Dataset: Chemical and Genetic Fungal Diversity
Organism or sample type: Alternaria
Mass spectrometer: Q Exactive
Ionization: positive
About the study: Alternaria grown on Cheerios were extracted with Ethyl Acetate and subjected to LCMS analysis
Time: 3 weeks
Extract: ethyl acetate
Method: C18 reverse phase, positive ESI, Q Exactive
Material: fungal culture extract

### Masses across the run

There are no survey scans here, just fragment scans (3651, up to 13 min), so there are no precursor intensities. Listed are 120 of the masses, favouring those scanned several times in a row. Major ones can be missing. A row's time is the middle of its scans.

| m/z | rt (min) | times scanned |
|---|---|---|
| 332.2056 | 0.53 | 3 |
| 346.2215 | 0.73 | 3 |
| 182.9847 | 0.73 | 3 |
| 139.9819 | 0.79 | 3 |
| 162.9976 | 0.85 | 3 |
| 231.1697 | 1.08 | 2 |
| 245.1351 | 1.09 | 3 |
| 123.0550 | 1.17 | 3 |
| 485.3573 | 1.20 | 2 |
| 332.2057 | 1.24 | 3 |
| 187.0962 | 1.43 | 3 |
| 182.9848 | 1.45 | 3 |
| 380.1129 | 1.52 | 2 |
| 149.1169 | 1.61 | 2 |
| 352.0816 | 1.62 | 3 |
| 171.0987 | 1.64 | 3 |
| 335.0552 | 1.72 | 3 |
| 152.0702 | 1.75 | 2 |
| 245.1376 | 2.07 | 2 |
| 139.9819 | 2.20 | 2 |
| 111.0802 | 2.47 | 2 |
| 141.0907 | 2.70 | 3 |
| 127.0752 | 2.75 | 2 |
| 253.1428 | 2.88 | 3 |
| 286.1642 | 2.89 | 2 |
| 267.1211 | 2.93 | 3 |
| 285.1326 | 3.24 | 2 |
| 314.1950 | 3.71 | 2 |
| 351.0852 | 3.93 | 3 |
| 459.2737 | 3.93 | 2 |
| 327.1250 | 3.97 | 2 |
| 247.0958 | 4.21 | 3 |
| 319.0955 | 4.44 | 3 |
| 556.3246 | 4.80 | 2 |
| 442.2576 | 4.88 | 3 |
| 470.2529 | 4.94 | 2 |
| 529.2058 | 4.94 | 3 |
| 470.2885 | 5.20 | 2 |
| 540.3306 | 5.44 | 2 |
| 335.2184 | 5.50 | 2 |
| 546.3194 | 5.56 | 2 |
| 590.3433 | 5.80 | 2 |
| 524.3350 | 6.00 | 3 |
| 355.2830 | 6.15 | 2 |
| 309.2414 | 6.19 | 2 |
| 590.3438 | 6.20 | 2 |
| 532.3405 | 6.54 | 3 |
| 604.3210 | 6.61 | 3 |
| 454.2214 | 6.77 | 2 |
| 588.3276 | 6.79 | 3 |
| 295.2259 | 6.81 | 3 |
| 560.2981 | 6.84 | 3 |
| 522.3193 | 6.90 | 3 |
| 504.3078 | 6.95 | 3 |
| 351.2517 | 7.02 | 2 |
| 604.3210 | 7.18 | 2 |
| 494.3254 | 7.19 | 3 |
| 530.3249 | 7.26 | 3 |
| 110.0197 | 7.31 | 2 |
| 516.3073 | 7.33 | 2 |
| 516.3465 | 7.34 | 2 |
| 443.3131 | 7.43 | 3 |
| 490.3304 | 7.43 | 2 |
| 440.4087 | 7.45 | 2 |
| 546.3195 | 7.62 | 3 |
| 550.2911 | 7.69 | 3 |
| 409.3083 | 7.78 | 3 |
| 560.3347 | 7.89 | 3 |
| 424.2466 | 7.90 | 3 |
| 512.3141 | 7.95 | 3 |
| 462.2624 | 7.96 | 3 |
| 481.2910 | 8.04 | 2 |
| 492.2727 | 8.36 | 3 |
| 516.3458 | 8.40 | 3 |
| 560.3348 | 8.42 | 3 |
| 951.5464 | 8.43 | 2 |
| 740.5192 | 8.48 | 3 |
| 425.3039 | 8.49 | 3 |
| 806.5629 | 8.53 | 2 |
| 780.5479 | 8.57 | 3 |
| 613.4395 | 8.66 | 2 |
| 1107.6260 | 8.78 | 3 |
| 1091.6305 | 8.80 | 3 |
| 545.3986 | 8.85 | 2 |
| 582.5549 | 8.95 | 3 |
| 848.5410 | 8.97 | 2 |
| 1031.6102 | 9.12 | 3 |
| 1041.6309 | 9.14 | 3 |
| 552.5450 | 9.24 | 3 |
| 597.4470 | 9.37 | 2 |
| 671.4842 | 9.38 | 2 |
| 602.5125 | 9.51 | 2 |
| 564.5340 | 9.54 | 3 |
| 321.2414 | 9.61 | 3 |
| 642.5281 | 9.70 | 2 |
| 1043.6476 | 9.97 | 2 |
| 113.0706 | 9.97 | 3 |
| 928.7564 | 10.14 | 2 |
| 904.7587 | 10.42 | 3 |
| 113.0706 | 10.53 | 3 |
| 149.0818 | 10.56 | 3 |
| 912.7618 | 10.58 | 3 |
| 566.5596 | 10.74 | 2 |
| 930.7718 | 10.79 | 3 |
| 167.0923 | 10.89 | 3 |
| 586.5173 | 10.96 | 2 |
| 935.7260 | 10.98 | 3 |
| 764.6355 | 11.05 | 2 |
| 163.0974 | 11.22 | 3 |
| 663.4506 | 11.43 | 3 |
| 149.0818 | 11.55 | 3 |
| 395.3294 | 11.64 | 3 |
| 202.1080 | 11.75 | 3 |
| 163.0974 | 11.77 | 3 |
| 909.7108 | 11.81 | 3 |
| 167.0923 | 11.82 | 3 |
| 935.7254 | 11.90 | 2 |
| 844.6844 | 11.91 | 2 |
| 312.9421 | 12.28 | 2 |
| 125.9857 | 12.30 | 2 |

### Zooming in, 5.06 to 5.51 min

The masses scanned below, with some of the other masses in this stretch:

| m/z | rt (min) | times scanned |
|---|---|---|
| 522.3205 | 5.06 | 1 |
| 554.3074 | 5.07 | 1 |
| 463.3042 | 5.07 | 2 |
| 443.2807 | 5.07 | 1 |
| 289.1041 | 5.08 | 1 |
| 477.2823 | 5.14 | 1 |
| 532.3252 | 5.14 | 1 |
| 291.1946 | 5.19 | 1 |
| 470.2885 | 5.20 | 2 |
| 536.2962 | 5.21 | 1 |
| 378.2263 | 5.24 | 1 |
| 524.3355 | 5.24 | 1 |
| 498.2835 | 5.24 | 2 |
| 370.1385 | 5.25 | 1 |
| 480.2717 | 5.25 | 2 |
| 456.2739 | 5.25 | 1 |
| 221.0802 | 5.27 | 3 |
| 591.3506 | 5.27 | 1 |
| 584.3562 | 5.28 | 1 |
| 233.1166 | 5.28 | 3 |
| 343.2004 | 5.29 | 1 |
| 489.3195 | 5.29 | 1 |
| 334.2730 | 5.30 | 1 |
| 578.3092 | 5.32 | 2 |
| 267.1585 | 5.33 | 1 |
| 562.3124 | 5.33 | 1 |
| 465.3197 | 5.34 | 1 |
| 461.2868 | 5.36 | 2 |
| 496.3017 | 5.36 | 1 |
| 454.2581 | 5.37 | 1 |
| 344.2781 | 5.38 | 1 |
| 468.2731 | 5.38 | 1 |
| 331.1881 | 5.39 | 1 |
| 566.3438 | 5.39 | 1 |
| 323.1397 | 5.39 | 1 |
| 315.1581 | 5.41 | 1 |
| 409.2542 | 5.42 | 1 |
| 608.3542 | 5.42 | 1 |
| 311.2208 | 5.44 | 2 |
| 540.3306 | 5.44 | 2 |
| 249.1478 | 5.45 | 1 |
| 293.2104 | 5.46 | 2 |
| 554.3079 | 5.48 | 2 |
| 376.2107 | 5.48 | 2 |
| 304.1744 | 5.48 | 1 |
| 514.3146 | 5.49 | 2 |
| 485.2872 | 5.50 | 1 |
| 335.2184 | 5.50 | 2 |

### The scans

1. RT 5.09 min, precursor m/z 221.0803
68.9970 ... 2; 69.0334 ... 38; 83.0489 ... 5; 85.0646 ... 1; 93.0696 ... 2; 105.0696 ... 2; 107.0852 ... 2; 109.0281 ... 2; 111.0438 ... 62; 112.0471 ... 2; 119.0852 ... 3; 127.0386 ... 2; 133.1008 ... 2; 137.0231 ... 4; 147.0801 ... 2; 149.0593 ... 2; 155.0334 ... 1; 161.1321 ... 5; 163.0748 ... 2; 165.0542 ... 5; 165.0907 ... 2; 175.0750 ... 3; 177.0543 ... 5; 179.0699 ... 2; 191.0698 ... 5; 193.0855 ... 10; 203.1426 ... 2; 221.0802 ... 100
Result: Ion formula C12H13O4+; adduct and structure open.
Peaks:
  221.0802: C12H13O4+ (precursor)
  193.0855: C11H13O3+ loss of CO
  191.0698: C11H11O3+ loss of CH2O
  177.0543: C10H9O3+ loss of C2H4O
  175.0750: C11H11O2+ loss of CH2O2
  165.0542: C9H9O3+ loss of C3H4O
  137.0231: C7H5O3+ loss of C5H8O
  119.0852: C9H11+
  111.0438: C6H7O2+
  83.0489: C5H7O+
  69.0334: C4H5O+

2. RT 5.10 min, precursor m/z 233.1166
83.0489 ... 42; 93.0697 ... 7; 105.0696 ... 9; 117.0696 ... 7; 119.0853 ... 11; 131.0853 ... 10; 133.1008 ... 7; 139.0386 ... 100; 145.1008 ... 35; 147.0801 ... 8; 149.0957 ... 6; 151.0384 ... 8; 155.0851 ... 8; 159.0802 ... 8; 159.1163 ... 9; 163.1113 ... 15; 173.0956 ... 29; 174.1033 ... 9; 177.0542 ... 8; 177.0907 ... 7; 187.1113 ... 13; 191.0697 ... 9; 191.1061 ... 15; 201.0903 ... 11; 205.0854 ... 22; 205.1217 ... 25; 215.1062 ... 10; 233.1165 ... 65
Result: Ion formula C14H17O3+; adduct and structure open.
Peaks:
  233.1165: C14H17O3+ (precursor)
  215.1062: C14H15O2+ loss of H2O
  205.1217: C13H17O2+ loss of CO
  205.0854: C12H13O3+ loss of C2H4
  201.0903: C13H13O2+ loss of CH4O
  191.1061: C12H15O2+ loss of C2H2O
  191.0697: C11H11O3+ loss of C3H6
  187.1113: C13H15O+ loss of CH2O2
  177.0907: C11H13O2+ loss of C3H4O
  177.0542: C10H9O3+ loss of C4H8
  173.0956: C12H13O+ loss of C2H4O2
  163.1113: C11H15O+ loss of C3H2O2
  159.1163: C12H15+ loss of C2H2O3
  159.0802: C11H11O+ loss of C3H6O2
  155.0851: C12H11+ loss of C2H6O3
  151.0384: C8H7O3+ loss of C6H10
  149.0957: C10H13O+ loss of C4H4O2
  147.0801: C10H11O+ loss of C4H6O2
  145.1008: C11H13+ loss of C3H4O3
  139.0386: C7H7O3+ loss of C7H10
  131.0853: C10H11+
  119.0853: C9H11+
  117.0696: C9H9+
  105.0696: C8H9+
  93.0697: C7H9+
  83.0489: C5H7O+

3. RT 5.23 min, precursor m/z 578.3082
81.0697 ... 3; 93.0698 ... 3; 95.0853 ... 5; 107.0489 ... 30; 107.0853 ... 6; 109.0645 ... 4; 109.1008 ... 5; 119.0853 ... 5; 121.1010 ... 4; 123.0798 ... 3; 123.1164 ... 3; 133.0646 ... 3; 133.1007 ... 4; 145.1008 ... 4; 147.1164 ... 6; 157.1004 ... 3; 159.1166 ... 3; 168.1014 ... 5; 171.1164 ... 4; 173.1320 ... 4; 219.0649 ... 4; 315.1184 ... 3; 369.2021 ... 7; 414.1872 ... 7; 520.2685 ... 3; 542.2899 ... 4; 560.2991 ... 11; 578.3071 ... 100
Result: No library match. Ranked ion formulas (unconfirmed): C29H49NNaO7S+ 0.21. Neutral losses: H2O to 560.2991. Fragments with one fitting formula: 173.1320 C13H17+, 171.1164 C13H15+, 159.1166 C12H15+, 157.1004 C12H13+, 145.1008 C11H13+, 123.1164 C9H15+, 123.0798 C8H11O+, 119.0853 C9H11+, 109.1008 C8H13+, 109.0645 C7H9O+, 107.0853 C8H11+, 107.0489 C7H7O+, 95.0853 C7H11+, 93.0698 C7H9+, 81.0697 C6H9+.

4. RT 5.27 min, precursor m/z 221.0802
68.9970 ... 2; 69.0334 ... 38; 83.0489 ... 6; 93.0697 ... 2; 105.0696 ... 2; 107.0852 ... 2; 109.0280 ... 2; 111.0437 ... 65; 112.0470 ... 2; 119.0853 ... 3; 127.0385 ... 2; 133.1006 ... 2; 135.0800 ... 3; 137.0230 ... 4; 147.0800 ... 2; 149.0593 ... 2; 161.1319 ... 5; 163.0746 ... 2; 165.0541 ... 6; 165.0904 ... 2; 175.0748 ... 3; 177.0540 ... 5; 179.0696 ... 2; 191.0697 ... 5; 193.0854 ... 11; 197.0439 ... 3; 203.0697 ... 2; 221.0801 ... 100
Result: Ion formula C12H13O4+; adduct and structure open.
Peaks:
  221.0801: C12H13O4+ (precursor)
  193.0854: C11H13O3+ loss of CO
  191.0697: C11H11O3+ loss of CH2O
  177.0540: C10H9O3+ loss of C2H4O
  175.0748: C11H11O2+ loss of CH2O2
  165.0541: C9H9O3+ loss of C3H4O
  137.0230: C7H5O3+ loss of C5H8O
  135.0800: C9H11O+ loss of C3H2O3
  119.0853: C9H11+
  111.0437: C6H7O2+
  83.0489: C5H7O+
  69.0334: C4H5O+

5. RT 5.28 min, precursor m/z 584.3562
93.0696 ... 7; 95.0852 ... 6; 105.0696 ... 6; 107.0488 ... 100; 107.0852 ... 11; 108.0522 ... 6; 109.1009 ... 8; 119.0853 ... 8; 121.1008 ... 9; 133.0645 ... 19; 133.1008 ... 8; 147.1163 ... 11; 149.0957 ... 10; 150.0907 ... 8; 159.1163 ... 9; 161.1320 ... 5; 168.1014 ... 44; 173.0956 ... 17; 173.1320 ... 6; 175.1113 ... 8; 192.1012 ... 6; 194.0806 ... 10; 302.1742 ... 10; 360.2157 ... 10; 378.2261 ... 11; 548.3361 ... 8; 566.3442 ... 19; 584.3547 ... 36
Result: Formula only (level 4): ion C34H50NO7+; adduct uncertain.
Peaks:
  584.3547: C34H50NO7+ (precursor)
  566.3442: C34H48NO6+ loss of H2O
  548.3361: C34H46NO5+ loss of 2 H2O
  378.2261: C21H32NO5+
  360.2157: C21H30NO4+
  302.1742: C18H24NO3+
  194.0806: C10H12NO3+
  192.1012: C11H14NO2+
  175.1113: C12H15O+
  173.1320: C13H17+
  173.0956: C12H13O+
  168.1014: C9H14NO2+
  161.1320: C12H17+
  159.1163: C12H15+
  150.0907: C9H12NO+
  149.0957: C10H13O+
  133.0645: C9H9O+
  119.0853: C9H11+
  109.1009: C8H13+
  107.0852: C8H11+
  107.0488: C7H7O+
  105.0696: C8H9+
  95.0852: C7H11+
  93.0696: C7H9+

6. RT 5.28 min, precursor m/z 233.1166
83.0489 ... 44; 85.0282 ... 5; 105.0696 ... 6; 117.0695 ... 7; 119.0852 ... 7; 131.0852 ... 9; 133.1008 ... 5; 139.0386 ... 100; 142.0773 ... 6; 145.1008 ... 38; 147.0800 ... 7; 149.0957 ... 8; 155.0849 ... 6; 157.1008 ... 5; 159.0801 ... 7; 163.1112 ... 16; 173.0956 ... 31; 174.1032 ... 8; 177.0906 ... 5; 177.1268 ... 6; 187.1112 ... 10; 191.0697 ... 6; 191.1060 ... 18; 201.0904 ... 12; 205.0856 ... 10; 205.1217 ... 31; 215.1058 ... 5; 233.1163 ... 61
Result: Ion formula C14H17O3+; adduct and structure open.
Peaks:
  233.1163: C14H17O3+ (precursor)
  215.1058: C14H15O2+ loss of H2O
  205.1217: C13H17O2+ loss of CO
  205.0856: C12H13O3+ loss of C2H4
  201.0904: C13H13O2+ loss of CH4O
  191.1060: C12H15O2+ loss of C2H2O
  191.0697: C11H11O3+ loss of C3H6
  187.1112: C13H15O+ loss of CH2O2
  177.1268: C12H17O+ loss of C2O2
  177.0906: C11H13O2+ loss of C3H4O
  173.0956: C12H13O+ loss of C2H4O2
  163.1112: C11H15O+ loss of C3H2O2
  159.0801: C11H11O+ loss of C3H6O2
  157.1008: C12H13+ loss of C2H4O3
  155.0849: C12H11+ loss of C2H6O3
  149.0957: C10H13O+ loss of C4H4O2
  147.0800: C10H11O+ loss of C4H6O2
  145.1008: C11H13+ loss of C3H4O3
  139.0386: C7H7O3+ loss of C7H10
  131.0852: C10H11+
  119.0852: C9H11+
  117.0695: C9H9+
  105.0696: C8H9+
  85.0282: C4H5O2+
  83.0489: C5H7O+

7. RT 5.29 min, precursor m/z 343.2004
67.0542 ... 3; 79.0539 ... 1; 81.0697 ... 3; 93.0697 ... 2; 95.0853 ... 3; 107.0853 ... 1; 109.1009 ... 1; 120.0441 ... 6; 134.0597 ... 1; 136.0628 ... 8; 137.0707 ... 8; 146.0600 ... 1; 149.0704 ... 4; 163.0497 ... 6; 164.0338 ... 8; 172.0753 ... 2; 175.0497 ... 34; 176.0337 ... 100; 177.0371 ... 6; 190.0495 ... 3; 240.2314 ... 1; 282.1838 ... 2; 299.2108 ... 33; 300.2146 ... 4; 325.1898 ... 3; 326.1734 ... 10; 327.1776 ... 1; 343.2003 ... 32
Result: C20H27N2O3+; most likely C20H26N2O3 as [M+H]+. No structure assigned.
Peaks:
  343.2003: C20H27N2O3+ (precursor)
  326.1734: C20H24NO3+ loss of NH3
  299.2108: C19H27N2O+ loss of CO2
  176.0337: C9H6NO3+
  175.0497: C9H7N2O2+
  164.0338: C8H6NO3+
  163.0497: C8H7N2O2+
  137.0707: C7H9N2O+
  120.0441: C7H6NO+

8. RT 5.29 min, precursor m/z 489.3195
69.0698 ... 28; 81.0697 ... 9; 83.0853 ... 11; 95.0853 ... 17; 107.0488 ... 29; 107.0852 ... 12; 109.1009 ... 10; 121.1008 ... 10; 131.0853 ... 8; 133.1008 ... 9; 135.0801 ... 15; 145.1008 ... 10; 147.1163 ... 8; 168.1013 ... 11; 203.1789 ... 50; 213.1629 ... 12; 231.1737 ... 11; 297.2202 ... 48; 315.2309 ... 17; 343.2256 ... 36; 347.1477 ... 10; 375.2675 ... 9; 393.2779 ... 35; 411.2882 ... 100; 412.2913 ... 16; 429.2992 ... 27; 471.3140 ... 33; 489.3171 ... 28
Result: Ion formula C29H45O6+; adduct and structure open.
Peaks:
  489.3171: C29H45O6+ (precursor)
  429.2992: C27H41O4+ loss of C2H4O2
  411.2882: C27H39O3+ loss of C2H6O3
  393.2779: C27H37O2+
  375.2675: C27H35O+
  347.1477: C19H23O6+
  343.2256: C22H31O3+
  315.2309: C21H31O2+
  297.2202: C21H29O+
  231.1737: C16H23O+
  213.1629: C16H21+
  203.1789: C15H23+
  145.1008: C11H13+
  135.0801: C9H11O+
  131.0853: C10H11+
  109.1009: C8H13+
  107.0852: C8H11+
  107.0488: C7H7O+
  95.0853: C7H11+
  83.0853: C6H11+
  81.0697: C6H9+
  69.0698: C5H9+

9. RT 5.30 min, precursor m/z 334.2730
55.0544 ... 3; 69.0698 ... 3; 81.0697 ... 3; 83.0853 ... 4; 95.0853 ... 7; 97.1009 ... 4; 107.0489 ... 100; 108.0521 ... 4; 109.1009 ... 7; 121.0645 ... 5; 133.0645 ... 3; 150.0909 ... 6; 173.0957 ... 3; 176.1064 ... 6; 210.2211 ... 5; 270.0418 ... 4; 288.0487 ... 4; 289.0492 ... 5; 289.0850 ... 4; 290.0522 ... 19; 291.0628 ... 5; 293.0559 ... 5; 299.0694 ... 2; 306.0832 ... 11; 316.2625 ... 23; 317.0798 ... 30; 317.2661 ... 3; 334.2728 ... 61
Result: Likely CCC(C)CC(C)C=CCCC(O)C(Cc1ccc(O)cc1)NC or a close isomer (C21H35NO2, [M+H]+). Class: Benzene and substituted derivatives.
Peaks:
  334.2728: C21H36NO2+ (precursor)
  316.2625: C21H34NO+ loss of H2O
  210.2211: C14H28N+
  176.1064: C11H14NO+
  150.0909: C9H12NO+
  121.0645: C8H9O+
  109.1009: C8H13+
  107.0489: C7H7O+
  95.0853: C7H11+

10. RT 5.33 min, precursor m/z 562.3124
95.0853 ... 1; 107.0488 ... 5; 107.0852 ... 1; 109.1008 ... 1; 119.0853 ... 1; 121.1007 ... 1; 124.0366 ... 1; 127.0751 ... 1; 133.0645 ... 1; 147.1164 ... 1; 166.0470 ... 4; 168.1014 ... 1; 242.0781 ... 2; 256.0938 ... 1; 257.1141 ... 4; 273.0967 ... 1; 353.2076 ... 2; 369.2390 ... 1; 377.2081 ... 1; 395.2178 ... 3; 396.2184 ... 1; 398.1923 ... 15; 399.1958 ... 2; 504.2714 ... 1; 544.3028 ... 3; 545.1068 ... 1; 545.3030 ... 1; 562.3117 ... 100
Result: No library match. Ranked ion formulas (unconfirmed): C27H49NO9P+ 0.85; C32H45NNaO6+ 0.14. If right, neutral C27H48NO9P, [M+H]+. Under C27H49NO9P+: fragments: 544.3028 C27H47NO8P+, 504.2714 C24H43NO8P+, 398.1923 C16H33NO8P+, 395.2178 C18H36O7P+, 377.2081 C18H34O6P+, 369.2390 C17H38O6P+, 353.2076 C16H34O6P+, 257.1141 C9H22O6P+, 256.0938 C8H19NO6P+, 242.0781 C7H17NO6P+, 168.1014 C9H14NO2+, 133.0645 C9H9O+, 127.0751 C7H11O2+, 119.0853 C9H11+, 109.1008 C8H13+, 107.0852 C8H11+, 107.0488 C7H7O+, 95.0853 C7H11+. Neutral losses: H2O to 544.3028.

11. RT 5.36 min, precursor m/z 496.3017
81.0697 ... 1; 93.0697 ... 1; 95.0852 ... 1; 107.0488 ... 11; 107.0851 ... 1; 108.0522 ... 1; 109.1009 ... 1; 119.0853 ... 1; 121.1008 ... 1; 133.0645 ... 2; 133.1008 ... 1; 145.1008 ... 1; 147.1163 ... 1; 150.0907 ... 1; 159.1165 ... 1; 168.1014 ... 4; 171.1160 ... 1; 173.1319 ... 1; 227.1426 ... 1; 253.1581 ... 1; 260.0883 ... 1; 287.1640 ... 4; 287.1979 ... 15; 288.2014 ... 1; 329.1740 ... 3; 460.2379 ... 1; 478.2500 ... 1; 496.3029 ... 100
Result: Ion formula C28H43NNaO5+; adduct and structure open. Another ion of the same compound would help confirm this.
Peaks:
  496.3029: C28H43NNaO5+ (precursor)
  329.1740: C20H25O4+
  287.1979: C17H28NaO2+
  287.1640: C18H23O3+
  260.0883: C12H15NNaO4+
  253.1581: C18H21O+
  227.1426: C16H19O+
  173.1319: C13H17+
  171.1160: C13H15+
  168.1014: C9H14NO2+
  159.1165: C12H15+
  150.0907: C9H12NO+
  145.1008: C11H13+
  133.0645: C9H9O+
  119.0853: C9H11+
  109.1009: C8H13+
  107.0851: C8H11+
  107.0488: C7H7O+
  95.0852: C7H11+
  93.0697: C7H9+
  81.0697: C6H9+

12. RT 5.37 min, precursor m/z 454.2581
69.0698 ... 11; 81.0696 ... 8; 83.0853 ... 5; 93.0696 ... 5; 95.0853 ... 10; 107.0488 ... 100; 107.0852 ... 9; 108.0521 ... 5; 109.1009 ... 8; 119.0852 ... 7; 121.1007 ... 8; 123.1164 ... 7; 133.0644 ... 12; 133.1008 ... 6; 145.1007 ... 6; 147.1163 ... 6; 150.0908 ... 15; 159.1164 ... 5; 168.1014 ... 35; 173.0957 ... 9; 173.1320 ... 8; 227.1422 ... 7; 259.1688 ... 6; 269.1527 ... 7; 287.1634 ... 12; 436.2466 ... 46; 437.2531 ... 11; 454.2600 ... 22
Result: Ion formula C27H36NO5+; adduct and structure open.
Peaks:
  454.2600: C27H36NO5+ (precursor)
  436.2466: C27H34NO4+ loss of H2O
  287.1634: C18H23O3+
  269.1527: C18H21O2+
  259.1688: C17H23O2+
  227.1422: C16H19O+
  173.1320: C13H17+
  173.0957: C12H13O+
  168.1014: C9H14NO2+
  159.1164: C12H15+
  150.0908: C9H12NO+
  145.1007: C11H13+
  133.0644: C9H9O+
  123.1164: C9H15+
  119.0852: C9H11+
  109.1009: C8H13+
  107.0852: C8H11+
  107.0488: C7H7O+
  95.0853: C7H11+
  93.0696: C7H9+
  83.0853: C6H11+
  81.0696: C6H9+
  69.0698: C5H9+

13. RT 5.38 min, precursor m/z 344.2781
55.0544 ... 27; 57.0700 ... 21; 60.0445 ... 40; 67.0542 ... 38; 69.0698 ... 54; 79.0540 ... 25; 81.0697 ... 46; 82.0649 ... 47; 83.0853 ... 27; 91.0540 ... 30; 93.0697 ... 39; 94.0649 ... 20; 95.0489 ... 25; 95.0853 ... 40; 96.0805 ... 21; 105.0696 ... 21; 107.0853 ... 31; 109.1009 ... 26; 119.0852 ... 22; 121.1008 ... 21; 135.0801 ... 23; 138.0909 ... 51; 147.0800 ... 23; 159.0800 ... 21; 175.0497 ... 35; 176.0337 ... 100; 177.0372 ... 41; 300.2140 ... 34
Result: Ion formula C19H38NO4+; adduct and structure open.
Peaks:
  159.0800: C11H11O+
  147.0800: C10H11O+
  138.0909: C8H12NO+
  135.0801: C9H11O+
  119.0852: C9H11+
  109.1009: C8H13+
  107.0853: C8H11+
  105.0696: C8H9+
  96.0805: C6H10N+
  95.0853: C7H11+
  95.0489: C6H7O+
  94.0649: C6H8N+
  93.0697: C7H9+
  91.0540: C7H7+
  83.0853: C6H11+
  82.0649: C5H8N+
  81.0697: C6H9+
  79.0540: C6H7+
  69.0698: C5H9+
  67.0542: C5H7+
  60.0445: C2H6NO+
  57.0700: C4H9+
  55.0544: C4H7+

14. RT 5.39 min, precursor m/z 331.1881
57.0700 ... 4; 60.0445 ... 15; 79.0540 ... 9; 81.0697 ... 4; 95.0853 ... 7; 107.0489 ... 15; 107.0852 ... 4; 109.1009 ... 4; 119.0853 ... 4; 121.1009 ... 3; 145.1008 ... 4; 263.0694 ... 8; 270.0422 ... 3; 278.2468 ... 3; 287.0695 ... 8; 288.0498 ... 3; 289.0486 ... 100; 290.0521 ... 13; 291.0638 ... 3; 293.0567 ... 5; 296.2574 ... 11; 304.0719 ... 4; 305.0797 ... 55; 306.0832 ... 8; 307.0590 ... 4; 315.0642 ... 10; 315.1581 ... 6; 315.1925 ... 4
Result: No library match. No formula scored well. Fragments with one fitting formula: 107.0489 C7H7O+, 95.0853 C7H11+, 79.0540 C6H7+, 60.0445 C2H6NO+.

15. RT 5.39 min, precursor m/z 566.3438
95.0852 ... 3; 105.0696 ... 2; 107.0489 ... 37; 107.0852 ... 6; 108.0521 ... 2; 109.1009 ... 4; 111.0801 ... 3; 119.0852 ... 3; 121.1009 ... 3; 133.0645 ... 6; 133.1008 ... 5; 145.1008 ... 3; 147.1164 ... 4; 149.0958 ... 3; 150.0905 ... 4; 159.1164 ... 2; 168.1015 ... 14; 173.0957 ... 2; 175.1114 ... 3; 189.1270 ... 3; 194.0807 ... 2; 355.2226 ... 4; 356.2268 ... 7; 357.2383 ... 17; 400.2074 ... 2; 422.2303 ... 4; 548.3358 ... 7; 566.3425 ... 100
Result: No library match. Ranked ion formulas (unconfirmed): C27H53NO9P+ 0.84. If right, neutral C27H52NO9P, [M+H]+. Under C27H53NO9P+: assigned product ions: 422.2303 C19H37NO7P+, 400.2074 C16H35NO8P+, 357.2383 C16H38O6P+, 355.2226 C16H36O6P+, 194.0807 C10H12NO3+, 189.1270 C13H17O+, 175.1114 C12H15O+, 173.0957 C12H13O+, 168.1015 C9H14NO2+, 159.1164 C12H15+, 150.0905 C9H12NO+, 149.0958 C10H13O+, 145.1008 C11H13+, 133.0645 C9H9O+, 119.0852 C9H11+, 111.0801 C7H11O+, 109.1009 C8H13+, 107.0852 C8H11+, 107.0489 C7H7O+, 105.0696 C8H9+, 95.0852 C7H11+.

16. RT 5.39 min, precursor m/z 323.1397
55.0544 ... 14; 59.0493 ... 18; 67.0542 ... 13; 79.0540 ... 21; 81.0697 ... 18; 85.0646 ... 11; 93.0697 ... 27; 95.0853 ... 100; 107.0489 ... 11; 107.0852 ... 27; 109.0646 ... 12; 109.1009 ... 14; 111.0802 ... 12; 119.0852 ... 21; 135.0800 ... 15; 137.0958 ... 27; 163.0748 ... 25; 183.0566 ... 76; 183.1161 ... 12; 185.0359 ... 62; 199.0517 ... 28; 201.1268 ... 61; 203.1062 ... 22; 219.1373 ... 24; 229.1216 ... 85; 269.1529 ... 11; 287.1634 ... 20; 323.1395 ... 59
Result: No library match. Ranked ion formulas (unconfirmed): C17H24O4P+ 0.23. Neutral losses: HCl to 287.1634. Fragments with one fitting formula: 137.0958 C9H13O+, 135.0800 C9H11O+, 119.0852 C9H11+, 111.0802 C7H11O+, 109.1009 C8H13+, 109.0646 C7H9O+, 107.0852 C8H11+, 107.0489 C7H7O+, 95.0853 C7H11+, 93.0697 C7H9+, 85.0646 C5H9O+, 81.0697 C6H9+, 79.0540 C6H7+, 67.0542 C5H7+, 59.0493 C3H7O+, 55.0544 C4H7+.

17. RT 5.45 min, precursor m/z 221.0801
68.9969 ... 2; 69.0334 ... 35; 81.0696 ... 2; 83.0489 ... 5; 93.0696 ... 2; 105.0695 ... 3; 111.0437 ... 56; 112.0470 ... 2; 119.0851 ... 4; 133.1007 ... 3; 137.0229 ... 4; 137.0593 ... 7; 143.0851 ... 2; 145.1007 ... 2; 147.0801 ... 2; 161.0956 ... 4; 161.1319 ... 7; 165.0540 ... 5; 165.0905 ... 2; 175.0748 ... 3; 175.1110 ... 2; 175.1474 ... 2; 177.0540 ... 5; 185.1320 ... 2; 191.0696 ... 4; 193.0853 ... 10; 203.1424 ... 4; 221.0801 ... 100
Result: Ion formula C12H13O4+; adduct and structure open.
Peaks:
  221.0801: C12H13O4+ (precursor)
  193.0853: C11H13O3+ loss of CO
  191.0696: C11H11O3+ loss of CH2O
  177.0540: C10H9O3+ loss of C2H4O
  175.0748: C11H11O2+ loss of CH2O2
  165.0905: C10H13O2+ loss of C2O2
  165.0540: C9H9O3+ loss of C3H4O
  147.0801: C10H11O+ loss of C2H2O3
  137.0593: C8H9O2+ loss of C4H4O2
  137.0229: C7H5O3+ loss of C5H8O
  119.0851: C9H11+
  111.0437: C6H7O2+
  105.0695: C8H9+
  83.0489: C5H7O+
  69.0334: C4H5O+

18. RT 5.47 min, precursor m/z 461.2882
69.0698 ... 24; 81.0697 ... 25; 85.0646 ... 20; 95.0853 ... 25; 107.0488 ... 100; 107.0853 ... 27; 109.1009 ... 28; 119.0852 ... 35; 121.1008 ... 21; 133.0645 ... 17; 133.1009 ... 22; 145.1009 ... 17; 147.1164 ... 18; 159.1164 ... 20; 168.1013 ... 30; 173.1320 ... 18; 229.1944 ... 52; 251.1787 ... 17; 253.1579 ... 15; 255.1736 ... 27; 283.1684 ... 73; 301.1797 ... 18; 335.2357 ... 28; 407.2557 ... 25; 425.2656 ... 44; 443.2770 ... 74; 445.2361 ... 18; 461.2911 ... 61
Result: Ion formula C27H41O6+; adduct and structure open.
Peaks:
  461.2911: C27H41O6+ (precursor)
  443.2770: C27H39O5+ loss of H2O
  407.2557: C27H35O3+ loss of 3 H2O
  335.2357: C24H31O+
  301.1797: C19H25O3+
  283.1684: C19H23O2+
  255.1736: C18H23O+
  253.1579: C18H21O+
  251.1787: C19H23+
  229.1944: C17H25+
  173.1320: C13H17+
  159.1164: C12H15+
  145.1009: C11H13+
  133.0645: C9H9O+
  119.0852: C9H11+
  109.1009: C8H13+
  107.0853: C8H11+
  107.0488: C7H7O+
  95.0853: C7H11+
  85.0646: C5H9O+
  81.0697: C6H9+
  69.0698: C5H9+

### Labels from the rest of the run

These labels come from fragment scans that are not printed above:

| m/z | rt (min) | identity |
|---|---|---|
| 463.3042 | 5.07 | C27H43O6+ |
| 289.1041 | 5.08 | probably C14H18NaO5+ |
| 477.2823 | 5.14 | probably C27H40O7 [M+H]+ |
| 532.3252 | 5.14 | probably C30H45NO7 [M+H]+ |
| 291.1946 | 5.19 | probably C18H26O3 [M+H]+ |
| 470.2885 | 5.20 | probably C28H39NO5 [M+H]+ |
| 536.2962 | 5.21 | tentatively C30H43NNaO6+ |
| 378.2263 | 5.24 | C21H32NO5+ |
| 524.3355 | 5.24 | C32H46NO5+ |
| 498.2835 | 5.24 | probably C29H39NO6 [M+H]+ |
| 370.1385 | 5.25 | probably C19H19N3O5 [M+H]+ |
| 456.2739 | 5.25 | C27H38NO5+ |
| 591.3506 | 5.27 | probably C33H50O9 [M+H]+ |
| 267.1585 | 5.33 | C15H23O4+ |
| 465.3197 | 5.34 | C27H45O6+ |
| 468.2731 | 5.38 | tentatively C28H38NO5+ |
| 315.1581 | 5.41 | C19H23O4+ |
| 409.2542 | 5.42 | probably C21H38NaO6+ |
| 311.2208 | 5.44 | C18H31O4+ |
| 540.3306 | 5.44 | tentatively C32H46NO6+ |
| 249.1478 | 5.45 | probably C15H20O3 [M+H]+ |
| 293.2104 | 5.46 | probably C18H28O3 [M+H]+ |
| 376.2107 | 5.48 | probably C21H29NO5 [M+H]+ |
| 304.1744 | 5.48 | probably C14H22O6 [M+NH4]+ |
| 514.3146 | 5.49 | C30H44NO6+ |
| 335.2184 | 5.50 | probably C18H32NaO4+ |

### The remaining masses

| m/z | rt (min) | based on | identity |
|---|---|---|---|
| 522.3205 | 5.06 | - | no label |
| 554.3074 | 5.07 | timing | probably [M+Na]+ of the molecule that gives 532.3252 (C30H45NO7) |
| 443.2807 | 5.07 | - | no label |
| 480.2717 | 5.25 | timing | probably [M+H-H2O]+ of the molecule that gives 498.2835 (C29H39NO6) |
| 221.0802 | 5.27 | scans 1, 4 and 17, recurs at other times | C12H13O4+ (perhaps background, or a peak's tail) |
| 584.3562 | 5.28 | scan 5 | C34H50NO7+ |
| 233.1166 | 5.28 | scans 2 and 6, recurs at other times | C14H17O3+ (perhaps background, or a peak's tail) |
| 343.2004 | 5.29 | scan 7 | probably C20H26N2O3 [M+H]+ |
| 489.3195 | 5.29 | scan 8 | C29H45O6+ |
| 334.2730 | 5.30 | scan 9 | likely CCC(C)CC(C)C=CCCC(O)C(Cc1ccc(O)cc1)NC or an isomer, C21H35NO2 [M+H]+ |
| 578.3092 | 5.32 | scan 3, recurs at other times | no label (perhaps background, or a peak's tail) |
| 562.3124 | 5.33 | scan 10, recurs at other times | no label (perhaps background, or a peak's tail) |
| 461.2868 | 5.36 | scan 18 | C27H41O6+ |
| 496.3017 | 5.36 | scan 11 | probably C28H43NNaO5+ |
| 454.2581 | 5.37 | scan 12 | C27H36NO5+ |
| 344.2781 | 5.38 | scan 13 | C19H38NO4+ |
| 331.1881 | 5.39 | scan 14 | no label |
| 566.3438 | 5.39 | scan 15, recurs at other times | no label (perhaps background, or a peak's tail) |
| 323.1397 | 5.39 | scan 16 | no label |
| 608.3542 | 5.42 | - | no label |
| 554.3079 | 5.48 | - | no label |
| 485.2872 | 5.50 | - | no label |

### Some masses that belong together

- At 5.14 min, 2 masses probably come from one molecule, C30H45NO7: 532.3252 [M+H]+ and 554.3074 [M+Na]+.
- At 5.24 min, 2 masses probably come from one molecule, C29H39NO6: 498.2835 [M+H]+ and 480.2717 [M+H-H2O]+.